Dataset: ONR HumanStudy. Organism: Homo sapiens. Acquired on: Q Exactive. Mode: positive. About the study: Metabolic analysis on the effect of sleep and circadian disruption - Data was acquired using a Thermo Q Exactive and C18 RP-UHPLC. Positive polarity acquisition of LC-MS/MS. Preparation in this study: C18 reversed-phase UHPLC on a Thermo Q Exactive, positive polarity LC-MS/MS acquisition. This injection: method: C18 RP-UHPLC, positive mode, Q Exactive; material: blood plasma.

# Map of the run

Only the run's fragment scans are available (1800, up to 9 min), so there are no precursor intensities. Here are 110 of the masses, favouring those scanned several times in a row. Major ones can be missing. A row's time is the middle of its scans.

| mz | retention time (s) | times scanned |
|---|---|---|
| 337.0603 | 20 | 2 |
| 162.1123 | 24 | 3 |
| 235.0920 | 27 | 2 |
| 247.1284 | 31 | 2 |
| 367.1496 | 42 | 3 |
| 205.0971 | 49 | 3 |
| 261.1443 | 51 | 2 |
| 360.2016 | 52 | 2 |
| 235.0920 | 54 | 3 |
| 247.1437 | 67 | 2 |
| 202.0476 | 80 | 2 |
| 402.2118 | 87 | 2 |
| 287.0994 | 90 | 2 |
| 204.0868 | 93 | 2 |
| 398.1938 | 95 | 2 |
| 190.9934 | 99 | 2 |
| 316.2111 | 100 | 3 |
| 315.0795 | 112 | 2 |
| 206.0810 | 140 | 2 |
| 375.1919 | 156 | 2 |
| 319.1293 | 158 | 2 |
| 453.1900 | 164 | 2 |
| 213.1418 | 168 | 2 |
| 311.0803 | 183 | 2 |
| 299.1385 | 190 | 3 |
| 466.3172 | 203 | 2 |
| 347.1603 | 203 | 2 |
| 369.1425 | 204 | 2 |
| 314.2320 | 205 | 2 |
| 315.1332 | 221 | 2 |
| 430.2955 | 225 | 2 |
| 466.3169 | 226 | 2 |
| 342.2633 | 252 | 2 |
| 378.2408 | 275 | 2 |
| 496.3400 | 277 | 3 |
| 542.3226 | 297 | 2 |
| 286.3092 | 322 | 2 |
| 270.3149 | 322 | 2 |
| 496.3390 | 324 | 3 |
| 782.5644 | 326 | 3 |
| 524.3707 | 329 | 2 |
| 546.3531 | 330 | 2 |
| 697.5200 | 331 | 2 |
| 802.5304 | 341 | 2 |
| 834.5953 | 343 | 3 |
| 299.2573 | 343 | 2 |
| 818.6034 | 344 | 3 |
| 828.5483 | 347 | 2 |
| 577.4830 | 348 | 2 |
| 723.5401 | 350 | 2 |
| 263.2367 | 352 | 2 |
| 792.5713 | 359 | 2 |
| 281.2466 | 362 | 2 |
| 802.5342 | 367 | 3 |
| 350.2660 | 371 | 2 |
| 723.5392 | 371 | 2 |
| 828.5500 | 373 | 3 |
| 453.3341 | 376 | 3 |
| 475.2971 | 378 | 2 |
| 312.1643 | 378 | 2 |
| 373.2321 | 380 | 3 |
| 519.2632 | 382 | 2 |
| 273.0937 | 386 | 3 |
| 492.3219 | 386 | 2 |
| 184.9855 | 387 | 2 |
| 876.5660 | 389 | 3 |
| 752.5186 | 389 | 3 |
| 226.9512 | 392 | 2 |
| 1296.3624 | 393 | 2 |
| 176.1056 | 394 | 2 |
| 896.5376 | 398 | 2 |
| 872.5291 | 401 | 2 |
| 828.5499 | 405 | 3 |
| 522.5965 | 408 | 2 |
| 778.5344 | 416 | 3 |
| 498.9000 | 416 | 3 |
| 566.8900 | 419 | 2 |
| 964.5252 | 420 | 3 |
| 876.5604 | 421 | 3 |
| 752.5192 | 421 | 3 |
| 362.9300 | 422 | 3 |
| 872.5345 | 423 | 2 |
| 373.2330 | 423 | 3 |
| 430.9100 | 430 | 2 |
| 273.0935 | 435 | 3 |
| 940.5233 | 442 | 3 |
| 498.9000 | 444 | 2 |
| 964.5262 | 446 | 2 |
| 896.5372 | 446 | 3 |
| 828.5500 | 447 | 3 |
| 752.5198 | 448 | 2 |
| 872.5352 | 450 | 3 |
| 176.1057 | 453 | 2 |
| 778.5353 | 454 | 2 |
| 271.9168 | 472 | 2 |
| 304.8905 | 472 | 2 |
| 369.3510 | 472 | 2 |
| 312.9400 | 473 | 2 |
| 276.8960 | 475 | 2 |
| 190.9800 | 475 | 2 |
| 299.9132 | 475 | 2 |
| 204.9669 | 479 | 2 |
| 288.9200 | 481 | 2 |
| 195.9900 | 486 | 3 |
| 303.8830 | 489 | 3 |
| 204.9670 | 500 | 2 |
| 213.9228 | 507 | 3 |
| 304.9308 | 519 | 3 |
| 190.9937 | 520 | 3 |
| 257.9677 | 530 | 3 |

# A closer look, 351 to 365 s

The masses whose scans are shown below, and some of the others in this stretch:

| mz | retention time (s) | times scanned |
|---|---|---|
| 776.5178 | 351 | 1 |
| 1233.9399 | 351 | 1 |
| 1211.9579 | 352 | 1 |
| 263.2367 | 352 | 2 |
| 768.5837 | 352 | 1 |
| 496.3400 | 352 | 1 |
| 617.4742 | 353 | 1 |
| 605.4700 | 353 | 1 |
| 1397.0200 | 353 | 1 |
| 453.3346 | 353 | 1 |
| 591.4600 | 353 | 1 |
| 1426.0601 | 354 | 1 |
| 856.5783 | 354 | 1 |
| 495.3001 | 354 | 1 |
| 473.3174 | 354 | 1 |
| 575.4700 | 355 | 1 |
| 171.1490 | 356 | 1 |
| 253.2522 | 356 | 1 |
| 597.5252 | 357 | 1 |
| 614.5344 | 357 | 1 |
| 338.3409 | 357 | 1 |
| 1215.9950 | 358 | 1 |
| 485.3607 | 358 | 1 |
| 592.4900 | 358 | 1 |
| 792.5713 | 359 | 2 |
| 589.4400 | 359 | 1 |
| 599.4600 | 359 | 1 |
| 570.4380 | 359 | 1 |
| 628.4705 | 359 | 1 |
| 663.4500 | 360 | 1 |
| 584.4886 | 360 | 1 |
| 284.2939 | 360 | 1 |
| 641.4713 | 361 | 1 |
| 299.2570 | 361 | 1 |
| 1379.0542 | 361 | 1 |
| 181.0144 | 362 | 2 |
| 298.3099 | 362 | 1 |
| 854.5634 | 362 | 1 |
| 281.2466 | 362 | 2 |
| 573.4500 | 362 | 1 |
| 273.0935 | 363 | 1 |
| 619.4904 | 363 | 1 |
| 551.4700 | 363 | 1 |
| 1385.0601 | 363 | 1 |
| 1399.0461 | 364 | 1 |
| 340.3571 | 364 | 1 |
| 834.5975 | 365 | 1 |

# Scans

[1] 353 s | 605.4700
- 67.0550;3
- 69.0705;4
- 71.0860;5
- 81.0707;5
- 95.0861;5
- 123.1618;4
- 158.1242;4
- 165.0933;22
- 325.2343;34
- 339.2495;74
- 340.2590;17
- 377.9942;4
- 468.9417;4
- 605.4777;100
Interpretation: Fragments with one fitting formula: 95.0861 C7H11+, 81.0707 C6H9+, 71.0860 C5H11+, 69.0705 C5H9+.

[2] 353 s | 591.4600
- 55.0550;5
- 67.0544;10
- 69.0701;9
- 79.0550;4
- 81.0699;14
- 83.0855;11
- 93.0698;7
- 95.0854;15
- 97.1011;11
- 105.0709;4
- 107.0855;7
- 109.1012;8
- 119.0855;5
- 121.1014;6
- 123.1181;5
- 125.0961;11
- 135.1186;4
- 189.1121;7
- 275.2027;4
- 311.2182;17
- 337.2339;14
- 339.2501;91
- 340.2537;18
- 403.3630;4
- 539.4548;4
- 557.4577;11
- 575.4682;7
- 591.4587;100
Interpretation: Fragments with one fitting formula: 121.1014 C9H13+, 119.0855 C9H11+, 109.1012 C8H13+, 107.0855 C8H11+, 97.1011 C7H13+, 95.0854 C7H11+, 93.0698 C7H9+, 83.0855 C6H11+, 81.0699 C6H9+, 69.0701 C5H9+, 67.0544 C5H7+, 55.0550 C4H7+.

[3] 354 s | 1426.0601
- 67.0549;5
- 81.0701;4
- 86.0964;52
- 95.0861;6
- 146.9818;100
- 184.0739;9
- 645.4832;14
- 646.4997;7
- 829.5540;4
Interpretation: Fragments with one fitting formula: 95.0861 C7H11+, 86.0964 C5H12N+.

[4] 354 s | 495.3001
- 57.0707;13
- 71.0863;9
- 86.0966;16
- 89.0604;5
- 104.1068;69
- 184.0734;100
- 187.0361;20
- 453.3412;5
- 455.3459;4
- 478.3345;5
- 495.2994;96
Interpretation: Fragments with one fitting formula: 104.1068 C5H14NO+, 89.0604 C4H9O2+, 86.0966 C5H12N+, 71.0863 C5H11+, 57.0707 C4H9+. Possible markers: 104.1068 (choline).

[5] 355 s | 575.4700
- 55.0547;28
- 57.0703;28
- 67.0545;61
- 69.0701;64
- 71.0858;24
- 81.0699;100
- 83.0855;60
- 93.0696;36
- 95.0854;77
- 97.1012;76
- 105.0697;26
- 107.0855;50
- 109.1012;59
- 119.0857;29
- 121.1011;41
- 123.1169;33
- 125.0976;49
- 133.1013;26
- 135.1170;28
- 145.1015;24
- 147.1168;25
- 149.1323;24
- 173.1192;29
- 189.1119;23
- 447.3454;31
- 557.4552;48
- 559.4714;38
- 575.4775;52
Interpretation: Fragments with one fitting formula: 149.1323 C11H17+, 147.1168 C11H15+, 145.1015 C11H13+, 135.1170 C10H15+, 133.1013 C10H13+, 123.1169 C9H15+, 121.1011 C9H13+, 119.0857 C9H11+, 109.1012 C8H13+, 107.0855 C8H11+, 105.0697 C8H9+, 97.1012 C7H13+, 95.0854 C7H11+, 93.0696 C7H9+, 83.0855 C6H11+, 81.0699 C6H9+, 71.0858 C5H11+, 69.0701 C5H9+, 67.0545 C5H7+, 57.0703 C4H9+, 55.0547 C4H7+. Tentative formulas, best first: C36H63O5+, score 0.15.

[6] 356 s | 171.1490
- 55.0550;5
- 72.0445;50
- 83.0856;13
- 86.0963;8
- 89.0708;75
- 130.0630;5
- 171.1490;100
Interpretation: Likely formula C9H18N2O ([M+H]+, ion C9H19N2O+).
Assigned peaks: 171.1490: C9H19N2O+ (precursor); 89.0708: C3H9N2O+ (C6H10 lost); 86.0963: C5H12N+ (C4H7NO lost); 83.0856: C6H11+ (C3H8N2O lost); 72.0445: C3H6NO+ (C6H13N lost); 55.0550: C4H7+
Ranked candidates for C9H18N2O [M+H]+: 3-Cyclohexyl-1,1-dimethylurea, CN(C)C(=O)NC1CCCCC1, p=0.27; not listed, p=0.73

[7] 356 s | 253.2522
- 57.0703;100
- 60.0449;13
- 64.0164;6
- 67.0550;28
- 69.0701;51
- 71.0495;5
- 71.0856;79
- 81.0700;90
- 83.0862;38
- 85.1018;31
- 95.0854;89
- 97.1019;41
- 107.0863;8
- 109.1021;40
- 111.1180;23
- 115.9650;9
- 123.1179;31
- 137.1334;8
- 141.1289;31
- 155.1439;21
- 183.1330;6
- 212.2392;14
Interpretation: Composition C17H33O+; not identified further.
Assigned peaks: 155.1439: C10H19O+ (C7H14 lost); 137.1334: C10H17+; 109.1021: C8H13+; 107.0863: C8H11+; 97.1019: C7H13+; 95.0854: C7H11+; 85.1018: C6H13+; 83.0862: C6H11+; 81.0700: C6H9+; 71.0856: C5H11+; 71.0495: C4H7O+; 69.0701: C5H9+; 67.0550: C5H7+; 57.0703: C4H9+

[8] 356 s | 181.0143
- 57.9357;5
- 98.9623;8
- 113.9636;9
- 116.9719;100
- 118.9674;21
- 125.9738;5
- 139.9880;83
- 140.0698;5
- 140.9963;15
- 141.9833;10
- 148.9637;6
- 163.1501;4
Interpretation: Likely inorganic or metal-containing ion.

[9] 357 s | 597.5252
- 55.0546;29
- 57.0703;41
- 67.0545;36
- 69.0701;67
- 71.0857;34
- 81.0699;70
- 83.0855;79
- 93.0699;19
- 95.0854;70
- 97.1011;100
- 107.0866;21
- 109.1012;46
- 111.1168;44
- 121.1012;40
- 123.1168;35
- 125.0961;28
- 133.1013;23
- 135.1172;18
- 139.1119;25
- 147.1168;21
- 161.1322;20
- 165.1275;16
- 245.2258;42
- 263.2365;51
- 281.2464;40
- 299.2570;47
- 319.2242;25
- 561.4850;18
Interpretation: Tentative formulas, best first: C40H69O3+, score 0.73. If right, neutral C40H68O3, [M+H]+. Under C40H69O3+: fragments: 299.2570 C18H35O3+, 281.2464 C18H33O2+, 263.2365 C18H31O+, 245.2258 C18H29+, 165.1275 C11H17O+, 161.1322 C12H17+, 147.1168 C11H15+, 139.1119 C9H15O+, 135.1172 C10H15+, 133.1013 C10H13+, 125.0961 C8H13O+, 123.1168 C9H15+, 121.1012 C9H13+, 111.1168 C8H15+, 109.1012 C8H13+, 97.1011 C7H13+, 95.0854 C7H11+, 93.0699 C7H9+, 83.0855 C6H11+, 81.0699 C6H9+, 71.0857 C5H11+, 69.0701 C5H9+, 67.0545 C5H7+, 57.0703 C4H9+, 55.0546 C4H7+.

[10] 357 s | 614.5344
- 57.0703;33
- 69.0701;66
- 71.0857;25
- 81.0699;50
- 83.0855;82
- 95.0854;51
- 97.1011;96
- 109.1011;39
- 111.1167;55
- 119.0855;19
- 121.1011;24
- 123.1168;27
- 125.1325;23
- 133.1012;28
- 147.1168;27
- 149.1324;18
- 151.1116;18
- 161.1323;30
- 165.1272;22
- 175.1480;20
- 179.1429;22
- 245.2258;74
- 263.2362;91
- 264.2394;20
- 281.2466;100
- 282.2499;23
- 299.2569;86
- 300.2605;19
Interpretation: Tentative composition C36H72NO6+.
Assigned peaks: 299.2569: C18H35O3+; 281.2466: C18H33O2+; 263.2362: C18H31O+; 245.2258: C18H29+; 179.1429: C12H19O+; 175.1480: C13H19+; 165.1272: C11H17O+; 161.1323: C12H17+; 151.1116: C10H15O+; 149.1324: C11H17+; 147.1168: C11H15+; 133.1012: C10H13+; 125.1325: C9H17+; 123.1168: C9H15+; 121.1011: C9H13+; 119.0855: C9H11+; 111.1167: C8H15+; 109.1011: C8H13+; 97.1011: C7H13+; 95.0854: C7H11+; 83.0855: C6H11+; 81.0699: C6H9+; 71.0857: C5H11+; 69.0701: C5H9+; 57.0703: C4H9+

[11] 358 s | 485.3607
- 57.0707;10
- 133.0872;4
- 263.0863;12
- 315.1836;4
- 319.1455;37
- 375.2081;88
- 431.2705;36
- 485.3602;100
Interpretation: Composition C29H50NaO4+; not identified further. Another ion of the same compound would help confirm this. Some main peaks are unassigned, so the spectrum may be mixed.

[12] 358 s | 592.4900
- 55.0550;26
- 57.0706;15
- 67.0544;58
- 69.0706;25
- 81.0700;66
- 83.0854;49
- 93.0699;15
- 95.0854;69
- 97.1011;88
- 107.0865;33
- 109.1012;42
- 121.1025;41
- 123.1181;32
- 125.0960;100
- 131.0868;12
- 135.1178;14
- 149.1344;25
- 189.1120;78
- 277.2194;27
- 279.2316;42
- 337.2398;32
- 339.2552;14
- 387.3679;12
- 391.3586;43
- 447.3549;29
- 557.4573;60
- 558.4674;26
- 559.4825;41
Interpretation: Fragments with one fitting formula: 135.1178 C10H15+, 109.1012 C8H13+, 107.0865 C8H11+, 97.1011 C7H13+, 95.0854 C7H11+, 93.0699 C7H9+, 83.0854 C6H11+, 81.0700 C6H9+, 69.0706 C5H9+, 67.0544 C5H7+, 57.0706 C4H9+, 55.0550 C4H7+.

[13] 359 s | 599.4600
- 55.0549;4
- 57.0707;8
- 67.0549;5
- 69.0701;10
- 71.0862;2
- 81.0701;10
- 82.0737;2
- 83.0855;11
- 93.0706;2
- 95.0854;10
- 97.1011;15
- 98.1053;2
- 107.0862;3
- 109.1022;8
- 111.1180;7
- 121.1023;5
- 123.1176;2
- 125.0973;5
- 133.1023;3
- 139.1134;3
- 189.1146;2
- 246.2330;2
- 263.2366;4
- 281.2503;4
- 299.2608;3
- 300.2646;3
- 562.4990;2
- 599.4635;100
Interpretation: Fragments with one fitting formula: 123.1176 C9H15+, 109.1022 C8H13+, 107.0862 C8H11+, 97.1011 C7H13+, 95.0854 C7H11+, 93.0706 C7H9+, 83.0855 C6H11+, 81.0701 C6H9+, 71.0862 C5H11+, 69.0701 C5H9+, 67.0549 C5H7+, 57.0707 C4H9+, 55.0549 C4H7+.

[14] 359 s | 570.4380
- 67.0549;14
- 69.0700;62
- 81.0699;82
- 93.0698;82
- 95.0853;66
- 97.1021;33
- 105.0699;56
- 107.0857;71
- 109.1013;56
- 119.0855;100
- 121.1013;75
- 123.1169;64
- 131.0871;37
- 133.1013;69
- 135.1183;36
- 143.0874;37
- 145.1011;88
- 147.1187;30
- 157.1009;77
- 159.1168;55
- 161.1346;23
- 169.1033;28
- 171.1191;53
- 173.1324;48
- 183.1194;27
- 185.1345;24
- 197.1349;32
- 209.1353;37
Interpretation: Fragments with one fitting formula: 173.1324 C13H17+, 159.1168 C12H15+, 157.1009 C12H13+, 145.1011 C11H13+, 133.1013 C10H13+, 123.1169 C9H15+, 121.1013 C9H13+, 119.0855 C9H11+, 109.1013 C8H13+, 107.0857 C8H11+, 105.0699 C8H9+, 97.1021 C7H13+, 95.0853 C7H11+, 93.0698 C7H9+, 81.0699 C6H9+, 69.0700 C5H9+, 67.0549 C5H7+.

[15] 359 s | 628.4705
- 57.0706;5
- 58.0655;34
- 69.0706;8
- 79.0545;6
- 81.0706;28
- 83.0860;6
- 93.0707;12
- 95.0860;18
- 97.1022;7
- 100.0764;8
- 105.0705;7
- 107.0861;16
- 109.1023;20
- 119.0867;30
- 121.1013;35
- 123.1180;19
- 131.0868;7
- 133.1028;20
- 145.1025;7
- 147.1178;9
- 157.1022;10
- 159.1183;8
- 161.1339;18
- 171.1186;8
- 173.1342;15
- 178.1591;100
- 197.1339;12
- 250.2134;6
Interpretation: Fragments with one fitting formula: 157.1022 C12H13+, 147.1178 C11H15+, 121.1013 C9H13+, 107.0861 C8H11+, 105.0705 C8H9+, 100.0764 C5H10NO+, 97.1022 C7H13+, 95.0860 C7H11+, 93.0707 C7H9+, 83.0860 C6H11+, 81.0706 C6H9+, 79.0545 C6H7+, 69.0706 C5H9+, 58.0655 C3H8N+, 57.0706 C4H9+.

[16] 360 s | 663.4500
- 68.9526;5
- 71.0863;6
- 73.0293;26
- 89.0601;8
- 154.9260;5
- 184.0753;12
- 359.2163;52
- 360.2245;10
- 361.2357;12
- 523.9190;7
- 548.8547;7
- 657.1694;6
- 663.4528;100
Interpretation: Fragments with one fitting formula: 89.0601 C4H9O2+, 73.0293 C3H5O2+, 71.0863 C5H11+.

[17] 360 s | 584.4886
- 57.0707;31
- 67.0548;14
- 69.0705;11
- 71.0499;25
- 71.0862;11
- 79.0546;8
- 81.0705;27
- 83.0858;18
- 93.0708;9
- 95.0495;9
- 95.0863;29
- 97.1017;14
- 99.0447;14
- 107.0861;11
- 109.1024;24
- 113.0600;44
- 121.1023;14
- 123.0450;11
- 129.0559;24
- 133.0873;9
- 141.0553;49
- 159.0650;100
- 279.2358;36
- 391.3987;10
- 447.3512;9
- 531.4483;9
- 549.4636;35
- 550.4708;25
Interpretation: Fragments with one fitting formula: 141.0553 C7H9O3+, 123.0450 C7H7O2+, 107.0861 C8H11+, 99.0447 C5H7O2+, 97.1017 C7H13+, 95.0863 C7H11+, 95.0495 C6H7O+, 93.0708 C7H9+, 83.0858 C6H11+, 81.0705 C6H9+, 79.0546 C6H7+, 71.0862 C5H11+, 71.0499 C4H7O+, 69.0705 C5H9+, 67.0548 C5H7+, 57.0707 C4H9+.

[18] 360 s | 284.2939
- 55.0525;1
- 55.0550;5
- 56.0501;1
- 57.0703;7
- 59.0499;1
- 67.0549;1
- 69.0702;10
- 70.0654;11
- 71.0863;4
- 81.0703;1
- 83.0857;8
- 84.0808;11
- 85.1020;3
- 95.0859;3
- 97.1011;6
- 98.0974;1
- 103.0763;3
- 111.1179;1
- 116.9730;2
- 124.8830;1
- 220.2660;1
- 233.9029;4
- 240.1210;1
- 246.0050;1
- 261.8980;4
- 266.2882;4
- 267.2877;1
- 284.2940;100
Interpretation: Likely formula C18H37NO ([M+H]+, ion C18H38NO+).
Assigned peaks: 284.2940: C18H38NO+ (precursor); 98.0974: C6H12N+; 97.1011: C7H13+; 95.0859: C7H11+; 85.1020: C6H13+; 84.0808: C5H10N+; 83.0857: C6H11+; 81.0703: C6H9+; 71.0863: C5H11+; 70.0654: C4H8N+; 69.0702: C5H9+; 67.0549: C5H7+; 59.0499: C3H7O+; 57.0703: C4H9+; 56.0501: C3H6N+; 55.0550: C4H7+
Ranked candidates for C18H37NO [M+H]+: N-octadecylidenehydroxylamine, CCCCCCCCCCCCCCCCCC=NO, p=0.18; not listed, p=0.82

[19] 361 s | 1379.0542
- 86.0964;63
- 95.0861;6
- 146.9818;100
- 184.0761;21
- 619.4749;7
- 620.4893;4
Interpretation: Tentative composition C72H148NO22+. Another ion of the same compound would help confirm this. Some main peaks are unassigned, so the spectrum may be mixed.

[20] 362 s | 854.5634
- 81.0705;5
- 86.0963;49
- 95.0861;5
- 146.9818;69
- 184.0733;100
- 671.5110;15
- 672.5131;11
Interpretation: Tentative composition C48H82NNaO8P+. Likely class: Glycerophospholipids. Another ion of the same compound would help confirm this.
Assigned peaks: 671.5110: C40H73NaO4P+; 146.9818: C2H5NaO4P+; 95.0861: C7H11+; 86.0963: C5H12N+; 81.0705: C6H9+

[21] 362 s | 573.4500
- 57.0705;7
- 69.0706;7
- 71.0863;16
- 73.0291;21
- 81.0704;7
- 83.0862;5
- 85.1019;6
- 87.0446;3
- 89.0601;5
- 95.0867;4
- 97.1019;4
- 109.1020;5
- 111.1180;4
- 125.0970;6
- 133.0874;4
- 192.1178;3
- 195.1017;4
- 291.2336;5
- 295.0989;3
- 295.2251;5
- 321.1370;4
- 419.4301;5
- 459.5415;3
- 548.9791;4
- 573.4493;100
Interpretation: Tentative composition C36H61O5+.
Assigned peaks: 573.4493: C36H61O5+ (precursor); 295.2251: C18H31O3+; 291.2336: C19H31O2+; 195.1017: C11H15O3+; 125.0970: C8H13O+; 109.1020: C8H13+; 97.1019: C7H13+; 87.0446: C4H7O2+; 85.1019: C6H13+; 83.0862: C6H11+; 81.0704: C6H9+; 73.0291: C3H5O2+; 71.0863: C5H11+; 69.0706: C5H9+; 57.0705: C4H9+
Ranked candidates for C36H60O5 [M+H]+: phenacyl (3R)-3-tetradecanoyloxytetradecanoate, CCCCCCCCCCCCCC(=O)OC(CCCCCCCCCCC)CC(=O)OCC(=O)c1ccccc1, p=0.11; not listed, p=0.89

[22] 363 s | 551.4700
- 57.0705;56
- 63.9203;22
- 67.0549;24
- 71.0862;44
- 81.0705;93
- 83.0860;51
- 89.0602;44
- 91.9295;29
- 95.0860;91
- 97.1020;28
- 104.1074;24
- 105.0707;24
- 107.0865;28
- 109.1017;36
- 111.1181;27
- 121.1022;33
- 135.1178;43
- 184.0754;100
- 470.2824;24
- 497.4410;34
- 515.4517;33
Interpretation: Losses from the precursor: 3 H2O to 497.4410. Fragments with one fitting formula: 135.1178 C10H15+, 109.1017 C8H13+, 107.0865 C8H11+, 105.0707 C8H9+, 104.1074 C5H14NO+, 97.1020 C7H13+, 95.0860 C7H11+, 89.0602 C4H9O2+, 83.0860 C6H11+, 81.0705 C6H9+, 71.0862 C5H11+, 67.0549 C5H7+, 57.0705 C4H9+. Possible markers: 104.1074 (choline), 89.0602 (polyethylene glycol unit).

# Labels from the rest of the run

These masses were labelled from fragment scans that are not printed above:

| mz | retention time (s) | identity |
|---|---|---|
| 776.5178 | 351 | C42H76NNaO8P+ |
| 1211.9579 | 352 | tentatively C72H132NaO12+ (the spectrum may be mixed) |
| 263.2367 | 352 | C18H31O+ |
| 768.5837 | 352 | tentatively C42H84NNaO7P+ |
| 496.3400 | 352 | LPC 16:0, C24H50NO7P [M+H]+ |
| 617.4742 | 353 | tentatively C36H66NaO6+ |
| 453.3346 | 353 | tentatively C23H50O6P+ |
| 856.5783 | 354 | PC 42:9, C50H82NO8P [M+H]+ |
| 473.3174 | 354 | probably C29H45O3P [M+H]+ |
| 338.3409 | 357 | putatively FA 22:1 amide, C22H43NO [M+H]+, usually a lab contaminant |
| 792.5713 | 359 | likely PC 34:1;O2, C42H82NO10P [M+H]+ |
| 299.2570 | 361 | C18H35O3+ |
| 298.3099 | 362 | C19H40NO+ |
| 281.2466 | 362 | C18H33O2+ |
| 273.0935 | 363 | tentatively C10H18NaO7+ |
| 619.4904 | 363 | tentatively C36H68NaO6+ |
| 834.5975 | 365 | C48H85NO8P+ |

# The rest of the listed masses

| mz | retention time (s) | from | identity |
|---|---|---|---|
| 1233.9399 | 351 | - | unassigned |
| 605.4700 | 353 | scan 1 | unassigned |
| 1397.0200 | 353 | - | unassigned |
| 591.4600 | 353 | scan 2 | unassigned |
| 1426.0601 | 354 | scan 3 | unassigned |
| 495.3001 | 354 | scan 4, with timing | probably [M+Na]+ of the molecule that gives 473.3174 (C29H45O3P) |
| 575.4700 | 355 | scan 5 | unassigned |
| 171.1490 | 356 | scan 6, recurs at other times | probably C9H18N2O [M+H]+ (perhaps background, or a peak's tail) |
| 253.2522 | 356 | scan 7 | C17H33O+ |
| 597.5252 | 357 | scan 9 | unassigned |
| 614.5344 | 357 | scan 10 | tentatively C36H72NO6+ |
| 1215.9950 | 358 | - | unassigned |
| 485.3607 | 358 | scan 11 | probably C29H50NaO4+ (the spectrum may be mixed) |
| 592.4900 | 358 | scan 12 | unassigned |
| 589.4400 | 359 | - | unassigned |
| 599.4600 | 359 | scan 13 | unassigned |
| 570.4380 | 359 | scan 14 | unassigned |
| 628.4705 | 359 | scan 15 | unassigned |
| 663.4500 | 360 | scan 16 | unassigned |
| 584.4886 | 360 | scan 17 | unassigned |
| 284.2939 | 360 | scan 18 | probably C18H37NO [M+H]+ |
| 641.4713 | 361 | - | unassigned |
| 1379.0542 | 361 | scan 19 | tentatively C72H148NO22+ (the spectrum may be mixed) |
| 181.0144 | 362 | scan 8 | probably an inorganic or metal-containing ion |
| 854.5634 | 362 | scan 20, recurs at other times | tentatively C48H82NNaO8P+ (perhaps background, or a peak's tail) |
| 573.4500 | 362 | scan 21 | tentatively C36H61O5+ |
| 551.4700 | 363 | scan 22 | unassigned |
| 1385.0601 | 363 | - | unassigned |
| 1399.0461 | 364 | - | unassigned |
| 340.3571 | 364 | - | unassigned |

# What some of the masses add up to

- At 354 s, 2 masses probably come from one molecule, C29H45O3P: 473.3174 [M+H]+ and 495.3001 [M+Na]+.